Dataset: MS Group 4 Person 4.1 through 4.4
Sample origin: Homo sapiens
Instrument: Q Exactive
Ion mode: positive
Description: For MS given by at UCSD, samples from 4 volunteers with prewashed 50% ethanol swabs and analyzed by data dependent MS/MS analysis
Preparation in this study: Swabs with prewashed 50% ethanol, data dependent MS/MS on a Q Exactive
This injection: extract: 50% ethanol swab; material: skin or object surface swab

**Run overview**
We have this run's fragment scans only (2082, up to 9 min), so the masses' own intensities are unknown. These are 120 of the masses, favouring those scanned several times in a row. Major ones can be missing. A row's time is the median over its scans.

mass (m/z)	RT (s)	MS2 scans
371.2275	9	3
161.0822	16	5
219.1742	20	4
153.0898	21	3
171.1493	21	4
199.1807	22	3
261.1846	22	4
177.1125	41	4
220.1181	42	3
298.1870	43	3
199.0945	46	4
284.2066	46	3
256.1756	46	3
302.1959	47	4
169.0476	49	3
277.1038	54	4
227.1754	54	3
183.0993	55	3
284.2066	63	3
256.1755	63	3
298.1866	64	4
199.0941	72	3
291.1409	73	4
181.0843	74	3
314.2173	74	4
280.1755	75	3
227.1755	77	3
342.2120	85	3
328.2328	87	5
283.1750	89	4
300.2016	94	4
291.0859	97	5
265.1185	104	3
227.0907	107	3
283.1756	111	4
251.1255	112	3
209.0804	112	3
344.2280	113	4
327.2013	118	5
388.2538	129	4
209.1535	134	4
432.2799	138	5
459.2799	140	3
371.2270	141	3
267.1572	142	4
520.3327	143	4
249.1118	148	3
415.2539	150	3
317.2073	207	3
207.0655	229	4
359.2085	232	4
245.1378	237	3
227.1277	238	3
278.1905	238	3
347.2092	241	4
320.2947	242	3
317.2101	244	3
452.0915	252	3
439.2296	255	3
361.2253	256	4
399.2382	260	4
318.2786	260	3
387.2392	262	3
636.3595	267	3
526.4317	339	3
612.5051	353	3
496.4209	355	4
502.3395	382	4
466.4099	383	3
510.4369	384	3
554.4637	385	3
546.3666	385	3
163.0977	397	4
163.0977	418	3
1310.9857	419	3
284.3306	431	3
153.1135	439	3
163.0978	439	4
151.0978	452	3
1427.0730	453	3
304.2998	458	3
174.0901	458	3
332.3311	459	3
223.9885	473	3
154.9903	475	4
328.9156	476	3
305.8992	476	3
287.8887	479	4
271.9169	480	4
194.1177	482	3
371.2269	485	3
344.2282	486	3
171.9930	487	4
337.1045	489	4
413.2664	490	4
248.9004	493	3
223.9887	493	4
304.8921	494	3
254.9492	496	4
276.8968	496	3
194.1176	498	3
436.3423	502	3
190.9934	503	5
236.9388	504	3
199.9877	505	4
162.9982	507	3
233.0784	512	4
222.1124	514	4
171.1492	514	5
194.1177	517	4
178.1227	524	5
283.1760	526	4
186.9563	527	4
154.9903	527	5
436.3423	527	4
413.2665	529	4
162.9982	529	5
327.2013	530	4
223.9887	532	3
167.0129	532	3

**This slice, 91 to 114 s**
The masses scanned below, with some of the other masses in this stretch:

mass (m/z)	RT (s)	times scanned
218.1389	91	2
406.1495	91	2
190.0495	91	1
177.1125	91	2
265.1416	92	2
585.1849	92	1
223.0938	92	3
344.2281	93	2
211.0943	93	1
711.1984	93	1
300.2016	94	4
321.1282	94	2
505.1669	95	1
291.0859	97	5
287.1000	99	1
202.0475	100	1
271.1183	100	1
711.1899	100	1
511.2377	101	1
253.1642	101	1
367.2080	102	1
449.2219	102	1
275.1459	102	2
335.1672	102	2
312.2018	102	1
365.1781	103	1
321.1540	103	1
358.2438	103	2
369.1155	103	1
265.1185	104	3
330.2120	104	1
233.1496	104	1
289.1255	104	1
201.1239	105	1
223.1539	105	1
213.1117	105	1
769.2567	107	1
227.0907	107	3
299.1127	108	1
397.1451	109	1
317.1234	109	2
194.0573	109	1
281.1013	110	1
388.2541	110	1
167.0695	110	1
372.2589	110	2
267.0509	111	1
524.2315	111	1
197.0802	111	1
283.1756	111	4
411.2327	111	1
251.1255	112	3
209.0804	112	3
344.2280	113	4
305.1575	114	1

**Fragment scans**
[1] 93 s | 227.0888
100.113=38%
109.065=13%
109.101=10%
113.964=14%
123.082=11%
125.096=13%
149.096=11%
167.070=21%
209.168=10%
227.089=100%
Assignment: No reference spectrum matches. Formula: undetermined. Fragments with one fitting formula: 125.096 C8H13O+.

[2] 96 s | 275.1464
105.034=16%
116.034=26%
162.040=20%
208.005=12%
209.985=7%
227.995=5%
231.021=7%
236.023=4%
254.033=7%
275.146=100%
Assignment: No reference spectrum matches. Formula: undetermined.

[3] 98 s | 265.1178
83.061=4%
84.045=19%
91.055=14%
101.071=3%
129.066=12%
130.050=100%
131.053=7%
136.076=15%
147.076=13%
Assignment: [M+H]+ of Phenylacetylglutamine (C13H16N2O4); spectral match. NC(=O)CCC(NC(=O)Cc1ccccc1)C(=O)O.
Annotated peaks:
147.076 C5H11N2O3+ from *NC(CCC(N)=O)C(=O)O
136.076 C8H10NO+ from *NC(=O)Cc1ccccc1
130.050 C5H8NO3+ from *C(CCC(N)=O)C(=O)O
129.066 C5H9N2O2+
101.071 C4H9N2O+
91.055 C7H7+ benzyl/tropylium
84.045 C4H6NO+
83.061 C4H7N2+

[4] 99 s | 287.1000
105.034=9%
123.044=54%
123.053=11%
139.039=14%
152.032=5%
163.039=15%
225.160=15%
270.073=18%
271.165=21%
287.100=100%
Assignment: Comes out with scan 3, and the two masses fit one molecule, C13H16N2O4, as [M+H]+ there and [M+Na]+ here. [M+Na]+ of C13H16N2O4; a weak lead is Phenylacetylglutamine, NC(=O)CCC(NC(=O)Cc1ccccc1)C(=O)O or something close to it. (p = 0.69).
Chance of each structure for C13H16N2O4 [M+Na]+:
Phenylacetylglutamine, NC(=O)CCC(NC(=O)Cc1ccccc1)C(=O)O (0.26)
none of these (0.74)
Annotated peaks:
287.100 C13H16N2NaO4+ precursor
270.073 C13H13NNaO4+
163.039 C9H7O3+
152.032 C5H7NNaO3+
139.039 C7H7O3+
123.053 C4H8N2NaO+
123.044 C7H7O2+
105.034 C7H5O+

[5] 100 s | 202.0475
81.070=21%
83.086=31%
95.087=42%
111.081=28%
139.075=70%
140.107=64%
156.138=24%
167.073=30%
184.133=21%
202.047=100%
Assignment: Ion formula C9H9NNaO3+; adduct and structure open. This ion alone may not settle the call. Much of the strong signal is not assigned to this ion.

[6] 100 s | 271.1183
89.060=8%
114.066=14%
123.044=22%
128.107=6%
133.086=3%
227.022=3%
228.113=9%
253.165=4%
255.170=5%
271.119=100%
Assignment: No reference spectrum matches. Formula: undetermined. Precursor loses HNCO to 228.113. Fragments with one fitting formula: 128.107 C7H14NO+, 123.044 C7H7O2+, 89.060 C4H9O2+. Often a marker: 89.060 (polyethylene glycol unit); isomers are possible.

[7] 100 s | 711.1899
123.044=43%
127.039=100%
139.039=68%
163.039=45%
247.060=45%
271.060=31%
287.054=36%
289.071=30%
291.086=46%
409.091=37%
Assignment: Likely formula C35H34O16 ([M+H]+, ion C35H35O16+). (p = 0.98).
Chance of each structure for C35H34O16 [M+H]+:
Oc1cc(O)c2c(c1)OC(c1ccc(O)c(O)c1)C(OC1OCC(O)C(O)C1O)C2c1c(O)cc(O)c2c1OC(c1ccc(O)c(O)c1)C(O)C2 (in silico) (0.16)
Oc1cc(O)c2c(c1)OC(c1ccc(O)c(O)c1)C(O)C2c1c(OC2OCC(O)C(O)C2O)cc(O)c2c1OC(c1ccc(O)c(O)c1)C(O)C2 (0.06)
none of these (0.78)
Annotated peaks:
409.091 C22H17O8+
291.086 C15H15O6+
289.071 C15H13O6+
287.054 C15H11O6+
271.060 C15H11O5+
247.060 C13H11O5+
163.039 C9H7O3+
139.039 C7H7O3+
127.039 C6H7O3+
123.044 C7H7O2+

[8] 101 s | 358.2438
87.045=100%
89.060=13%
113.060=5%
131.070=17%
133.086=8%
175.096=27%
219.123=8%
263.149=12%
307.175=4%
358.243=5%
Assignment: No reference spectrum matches. Formula: undetermined. Fragments with one fitting formula: 131.070 C6H11O3+, 89.060 C4H9O2+, 87.045 C4H7O2+.

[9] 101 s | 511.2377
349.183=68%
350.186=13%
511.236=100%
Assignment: Best ion formula, uncertain: C20H40NaO13+. This ion alone may not settle the call. (p = 0.56).
Annotated peaks:
511.236 C20H40NaO13+ precursor
349.183 C14H30NaO8+

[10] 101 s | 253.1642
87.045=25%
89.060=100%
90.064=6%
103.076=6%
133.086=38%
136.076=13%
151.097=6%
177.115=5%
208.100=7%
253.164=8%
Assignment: Best ion formula, uncertain: C11H25O6+. The call may need more than this one scan. (p = 0.60).
Annotated peaks:
253.164 C11H25O6+ precursor
151.097 C6H15O4+
103.076 C5H11O2+
89.060 C4H9O2+
87.045 C4H7O2+

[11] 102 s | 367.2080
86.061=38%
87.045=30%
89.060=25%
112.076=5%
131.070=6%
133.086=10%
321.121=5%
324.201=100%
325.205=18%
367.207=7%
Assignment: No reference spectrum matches. Formula candidates: C15H31N2O8+ 0.11. Fragments with one fitting formula: 89.060 C4H9O2+, 87.045 C4H7O2+, 86.061 C4H8NO+. Often a marker: 89.060 (polyethylene glycol unit); isomers are possible.

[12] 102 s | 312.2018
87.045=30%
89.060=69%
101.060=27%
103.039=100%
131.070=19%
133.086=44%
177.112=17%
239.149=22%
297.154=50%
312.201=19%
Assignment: Likely formula C13H26O7 ([M+NH4]+, ion C13H30NO7+). (p = 0.93).
Annotated peaks:
312.201 C13H30NO7+ precursor
239.149 C10H23O6+
131.070 C6H11O3+
103.039 C4H7O3+
101.060 C5H9O2+
89.060 C4H9O2+
87.045 C4H7O2+

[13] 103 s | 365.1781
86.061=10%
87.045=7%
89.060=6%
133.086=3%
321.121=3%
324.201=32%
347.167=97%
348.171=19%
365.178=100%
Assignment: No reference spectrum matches. Formula: undetermined. Precursor loses H2O to 347.167. Fragments with one fitting formula: 89.060 C4H9O2+, 87.045 C4H7O2+, 86.061 C4H8NO+.

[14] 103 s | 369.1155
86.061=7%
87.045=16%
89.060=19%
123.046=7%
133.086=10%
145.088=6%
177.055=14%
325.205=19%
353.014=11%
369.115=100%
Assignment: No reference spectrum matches. Formula: undetermined. Fragments with one fitting formula: 89.060 C4H9O2+, 87.045 C4H7O2+. Often a marker: 89.060 (polyethylene glycol unit); isomers are possible.

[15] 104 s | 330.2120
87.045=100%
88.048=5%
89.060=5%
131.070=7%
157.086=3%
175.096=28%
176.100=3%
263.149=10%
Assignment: Ion formula C13H32NO8+; adduct and structure open. This ion alone may not settle the call. (p = 0.90).
Annotated peaks:
263.149 C12H23O6+
175.096 C8H15O4+
131.070 C6H11O3+
89.060 C4H9O2+
87.045 C4H7O2+

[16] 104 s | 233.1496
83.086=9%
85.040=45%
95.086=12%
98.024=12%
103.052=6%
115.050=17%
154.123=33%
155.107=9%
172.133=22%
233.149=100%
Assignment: Ion formula C10H21N2O4+; adduct and structure open. (p = 0.99).
Annotated peaks:
233.149 C10H21N2O4+ precursor
172.133 C9H18NO2+
155.107 C9H15O2+
154.123 C9H16NO+
115.050 C4H7N2O2+
98.024 C4H4NO2+
95.086 C7H11+
85.040 C3H5N2O+
83.086 C6H11+

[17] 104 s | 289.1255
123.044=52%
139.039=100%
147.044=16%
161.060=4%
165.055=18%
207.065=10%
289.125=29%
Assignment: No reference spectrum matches. Formula candidates: C11H22NaO7+ 0.54. Top candidate: [M+Na]+ of C11H22O7. If C11H22NaO7+: assigned product ions: 165.055 C9H9O3+, 161.060 C10H9O2+, 147.044 C9H7O2+, 139.039 C7H7O3+, 123.044 C7H7O2+.

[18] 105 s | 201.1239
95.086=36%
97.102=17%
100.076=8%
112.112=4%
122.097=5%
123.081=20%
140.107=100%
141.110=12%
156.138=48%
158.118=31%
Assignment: Best ion formula, uncertain: C9H17N2O3+. The call may need more than this one scan. (p = 0.75).
Annotated peaks:
158.118 C8H16NO2+
140.107 C8H14NO+
123.081 C8H11O+
122.097 C8H12N+
112.112 C7H14N+
100.076 C5H10NO+
97.102 C7H13+
95.086 C7H11+

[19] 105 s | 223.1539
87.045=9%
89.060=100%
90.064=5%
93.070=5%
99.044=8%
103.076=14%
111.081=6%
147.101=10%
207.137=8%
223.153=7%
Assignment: Likely formula C10H22O5 ([M+H]+, ion C10H23O5+). (p = 0.99).
Annotated peaks:
223.153 C10H23O5+ precursor
147.101 C7H15O3+
111.081 C7H11O+
103.076 C5H11O2+
99.044 C5H7O2+
93.070 C7H9+
89.060 C4H9O2+
87.045 C4H7O2+

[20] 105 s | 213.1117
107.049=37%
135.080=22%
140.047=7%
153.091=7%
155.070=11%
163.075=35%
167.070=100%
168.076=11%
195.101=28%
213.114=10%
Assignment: Ion formula C11H17O4+; adduct and structure open. (p = 1.00). Likely class: Phenols.
Annotated peaks:
213.114 C11H17O4+ precursor
195.101 C11H15O3+
167.070 C9H11O3+
163.075 C10H11O2+
155.070 C8H11O3+
153.091 C9H13O2+
135.080 C9H11O+
107.049 C7H7O+

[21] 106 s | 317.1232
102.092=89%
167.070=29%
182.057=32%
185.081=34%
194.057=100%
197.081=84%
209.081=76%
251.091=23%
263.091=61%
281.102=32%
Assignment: Likely formula C14H20O8 ([M+H]+, ion C14H21O8+). (p = 0.94).
Annotated peaks:
281.102 C14H17O6+
263.091 C14H15O5+
251.091 C13H15O5+
209.081 C11H13O4+
197.081 C10H13O4+
194.057 C10H10O4+•
185.081 C9H13O4+
182.057 C9H10O4+•
167.070 C9H11O3+

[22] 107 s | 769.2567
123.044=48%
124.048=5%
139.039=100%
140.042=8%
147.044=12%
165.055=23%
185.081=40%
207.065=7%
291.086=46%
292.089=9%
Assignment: Best ion formula, uncertain: C35H45O19+. (p = 0.67).
Annotated peaks:
291.086 C15H15O6+
207.065 C11H11O4+
185.081 C9H13O4+
165.055 C9H9O3+
147.044 C9H7O2+
139.039 C7H7O3+
123.044 C7H7O2+

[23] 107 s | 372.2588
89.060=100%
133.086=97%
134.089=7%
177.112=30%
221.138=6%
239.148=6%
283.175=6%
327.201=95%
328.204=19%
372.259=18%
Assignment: Likely formula C16H34O8 ([M+NH4]+, ion C16H38NO8+). (p = 0.94).
Chance of each structure for C16H34O8 [M+NH4]+:
CCOCCOCCOCCOCCOCCOCCOCCO (0.20)
none of these (0.80)
Annotated peaks:
372.259 C16H38NO8+ precursor
327.201 C14H31O8+
283.175 C12H27O7+
239.148 C10H23O6+
89.060 C4H9O2+

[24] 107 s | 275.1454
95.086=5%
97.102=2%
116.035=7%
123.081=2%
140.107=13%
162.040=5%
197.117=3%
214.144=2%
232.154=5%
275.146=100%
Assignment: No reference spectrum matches. Formula: undetermined. Fragments with one fitting formula: 123.081 C8H11O+, 97.102 C7H13+, 95.086 C7H11+.

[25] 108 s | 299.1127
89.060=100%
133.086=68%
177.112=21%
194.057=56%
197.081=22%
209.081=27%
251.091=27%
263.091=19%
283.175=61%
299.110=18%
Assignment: Likely formula C14H18O7 ([M+H]+, ion C14H19O7+). (p = 0.81).
Annotated peaks:
299.110 C14H19O7+ precursor
263.091 C14H15O5+
251.091 C13H15O5+
209.081 C11H13O4+
197.081 C10H13O4+
194.057 C10H10O4+•
89.060 C4H9O2+

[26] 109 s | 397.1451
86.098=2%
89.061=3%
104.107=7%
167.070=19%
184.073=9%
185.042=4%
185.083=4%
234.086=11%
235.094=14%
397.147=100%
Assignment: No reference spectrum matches. Formula: undetermined. Precursor loses C6H10O5 to 235.094. Fragments with one fitting formula: 104.107 C5H14NO+. Often a marker: 104.107 (choline); isomers are possible.

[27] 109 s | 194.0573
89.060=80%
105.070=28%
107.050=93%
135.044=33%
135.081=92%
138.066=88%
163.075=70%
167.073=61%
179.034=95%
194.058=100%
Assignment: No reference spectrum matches. Formula: undetermined. Fragments with one fitting formula: 138.066 C6H8N3O+, 89.060 C4H9O2+. Often a marker: 89.060 (polyethylene glycol unit); isomers are possible.

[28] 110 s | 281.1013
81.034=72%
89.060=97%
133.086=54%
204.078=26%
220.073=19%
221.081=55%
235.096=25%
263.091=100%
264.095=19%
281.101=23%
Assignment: Comes out with scan 21, and together they fit one molecule, C14H20O8, as [M+H]+ there and [M+H-2H2O]+ here. So this ion is probably C14H17O6+.
Annotated peaks:
281.101 C14H17O6+ precursor
263.091 C14H15O5+
235.096 C13H15O4+
221.081 C12H13O4+
220.073 C12H12O4+•
204.078 C12H12O3+•
89.060 C4H9O2+
81.034 C5H5O+

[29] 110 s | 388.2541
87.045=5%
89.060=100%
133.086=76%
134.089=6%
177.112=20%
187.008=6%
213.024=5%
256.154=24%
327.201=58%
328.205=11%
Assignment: Ion formula C16H38NO9+; adduct and structure open. (p = 0.99). Likely class: Organooxygen compounds.
Annotated peaks:
327.201 C14H31O8+
256.154 C13H22NO4+
89.060 C4H9O2+
87.045 C4H7O2+

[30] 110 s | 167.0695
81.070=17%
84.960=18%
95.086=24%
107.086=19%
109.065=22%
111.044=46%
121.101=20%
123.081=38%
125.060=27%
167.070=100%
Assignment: Likely formula C9H10O3 ([M+H]+, ion C9H11O3+). (p = 0.75).
Chance of each structure for C9H10O3 [M+H]+:
Acetovanillone, COc1cc(C(C)=O)ccc1O (0.04)
3-(4-hydroxyphenyl)propionic acid, O=C(O)CCc1ccc(O)cc1 (0.03)
2-methyl-3,5-dioxatricyclo[5.2.1.02,6]dec-8-en-4-one, CC12OC(=O)OC1C1C=CC2C1 (0.03)
none of these (0.90)
Annotated peaks:
167.070 C9H11O3+ precursor
125.060 C7H9O2+
123.081 C8H11O+
111.044 C6H7O2+
109.065 C7H9O+
95.086 C7H11+
81.070 C6H9+

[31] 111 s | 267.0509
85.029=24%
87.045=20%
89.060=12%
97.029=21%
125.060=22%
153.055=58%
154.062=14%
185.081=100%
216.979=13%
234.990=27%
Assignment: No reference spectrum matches. Formula: undetermined. Fragments with one fitting formula: 125.060 C7H9O2+, 97.029 C5H5O2+, 87.045 C4H7O2+, 85.029 C4H5O2+.

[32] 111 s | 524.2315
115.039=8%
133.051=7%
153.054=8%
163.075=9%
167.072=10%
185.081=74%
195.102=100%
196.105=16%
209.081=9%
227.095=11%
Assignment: Likely formula C22H34O13 ([M+NH4]+, ion C22H38NO13+). (p = 0.99).
Annotated peaks:
227.095 C14H13NO2+•
209.081 C11H13O4+
195.102 C11H15O3+
185.081 C9H13O4+
167.072 C12H9N+•
163.075 C10H11O2+
153.054 C8H9O3+
115.039 C5H7O3+

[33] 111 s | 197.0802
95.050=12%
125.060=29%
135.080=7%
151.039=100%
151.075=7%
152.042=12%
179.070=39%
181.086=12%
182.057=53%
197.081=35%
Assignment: Ion formula C10H13O4+; adduct and structure open. (p = 1.00).
Annotated peaks:
197.081 C10H13O4+ precursor
182.057 C9H10O4+•
179.070 C10H11O3+
151.075 C9H11O2+
151.039 C8H7O3+
135.080 C9H11O+
125.060 C7H9O2+
95.050 C6H7O+

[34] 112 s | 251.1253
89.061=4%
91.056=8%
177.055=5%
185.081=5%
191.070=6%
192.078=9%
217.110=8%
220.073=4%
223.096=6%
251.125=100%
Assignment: Ion formula C12H20NaO4+; adduct and structure open. A better scan would help confirm this.

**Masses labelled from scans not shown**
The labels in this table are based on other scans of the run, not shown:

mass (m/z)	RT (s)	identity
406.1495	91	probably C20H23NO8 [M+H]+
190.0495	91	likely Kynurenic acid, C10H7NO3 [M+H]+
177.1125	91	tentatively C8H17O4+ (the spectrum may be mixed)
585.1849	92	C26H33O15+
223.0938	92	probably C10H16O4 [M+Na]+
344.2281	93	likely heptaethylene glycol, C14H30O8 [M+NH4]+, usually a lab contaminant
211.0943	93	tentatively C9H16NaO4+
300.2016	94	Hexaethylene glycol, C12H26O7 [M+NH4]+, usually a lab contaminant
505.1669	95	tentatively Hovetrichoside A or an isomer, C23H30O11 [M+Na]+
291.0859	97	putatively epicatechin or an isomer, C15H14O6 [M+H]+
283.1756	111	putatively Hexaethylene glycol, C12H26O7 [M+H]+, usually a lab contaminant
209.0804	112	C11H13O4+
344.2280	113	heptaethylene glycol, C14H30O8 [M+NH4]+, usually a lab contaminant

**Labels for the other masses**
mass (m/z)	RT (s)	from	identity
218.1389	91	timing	probably [M+NH4]+ of the molecule that gives 223.0938 (C10H16O4)
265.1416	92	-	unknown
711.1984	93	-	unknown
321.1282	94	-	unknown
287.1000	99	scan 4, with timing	probably [M+Na]+ of the molecule that gives 265.1185 (putatively Phenylacetylglutamine)
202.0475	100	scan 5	probably C9H9NNaO3+ (the spectrum may be mixed)
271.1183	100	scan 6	unknown
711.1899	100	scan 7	probably C35H34O16 [M+H]+
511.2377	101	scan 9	tentatively C20H40NaO13+
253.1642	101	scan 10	tentatively C11H25O6+, in a PEG-type series, so probably a contaminant
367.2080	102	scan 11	unknown
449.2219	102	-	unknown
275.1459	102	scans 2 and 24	unknown
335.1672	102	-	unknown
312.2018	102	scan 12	probably C13H26O7 [M+NH4]+
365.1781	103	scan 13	unknown
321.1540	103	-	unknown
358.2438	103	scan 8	unknown
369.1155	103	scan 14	unknown
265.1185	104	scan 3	putatively Phenylacetylglutamine, C13H16N2O4 [M+H]+
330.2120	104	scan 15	probably C13H32NO8+
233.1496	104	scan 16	C10H21N2O4+
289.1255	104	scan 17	unknown
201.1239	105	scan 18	tentatively C9H17N2O3+
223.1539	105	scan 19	probably C10H22O5 [M+H]+
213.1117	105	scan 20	C11H17O4+
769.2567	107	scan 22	tentatively C35H45O19+
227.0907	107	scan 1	unknown
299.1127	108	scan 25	probably C14H18O7 [M+H]+
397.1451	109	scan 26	unknown
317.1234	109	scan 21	probably C14H20O8 [M+H]+
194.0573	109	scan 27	unknown
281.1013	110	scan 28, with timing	probably [M+H-2H2O]+ of the molecule that gives 317.1234 (C14H20O8)
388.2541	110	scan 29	C16H38NO9+, in a PEG-type series, so probably a contaminant
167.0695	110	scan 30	probably C9H10O3 [M+H]+
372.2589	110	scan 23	probably C16H34O8 [M+NH4]+, in a PEG-type series, so probably a contaminant
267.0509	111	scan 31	unknown
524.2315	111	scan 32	probably C22H34O13 [M+NH4]+
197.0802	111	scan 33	C10H13O4+
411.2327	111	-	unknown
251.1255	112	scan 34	probably C12H20NaO4+
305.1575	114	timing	probably [M+Na]+ of the molecule that gives 283.1756 (putatively Hexaethylene glycol), usually a lab contaminant

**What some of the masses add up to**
- At 92 s, 2 masses probably come from one molecule, C10H16O4: 223.0938 [M+Na]+ and 218.1389 [M+NH4]+.
- At 104 s, 2 masses probably come from one molecule, putatively Phenylacetylglutamine (C13H16N2O4): 265.1185 [M+H]+ and 287.1000 [M+Na]+.
- At 109 s, 2 masses probably come from one molecule, C14H20O8: 317.1234 [M+H]+ and 281.1013 [M+H-2H2O]+.
- At 111 s, 2 masses probably come from one molecule, putatively Hexaethylene glycol (C12H26O7), usually a lab contaminant: 283.1756 [M+H]+ and 305.1575 [M+Na]+.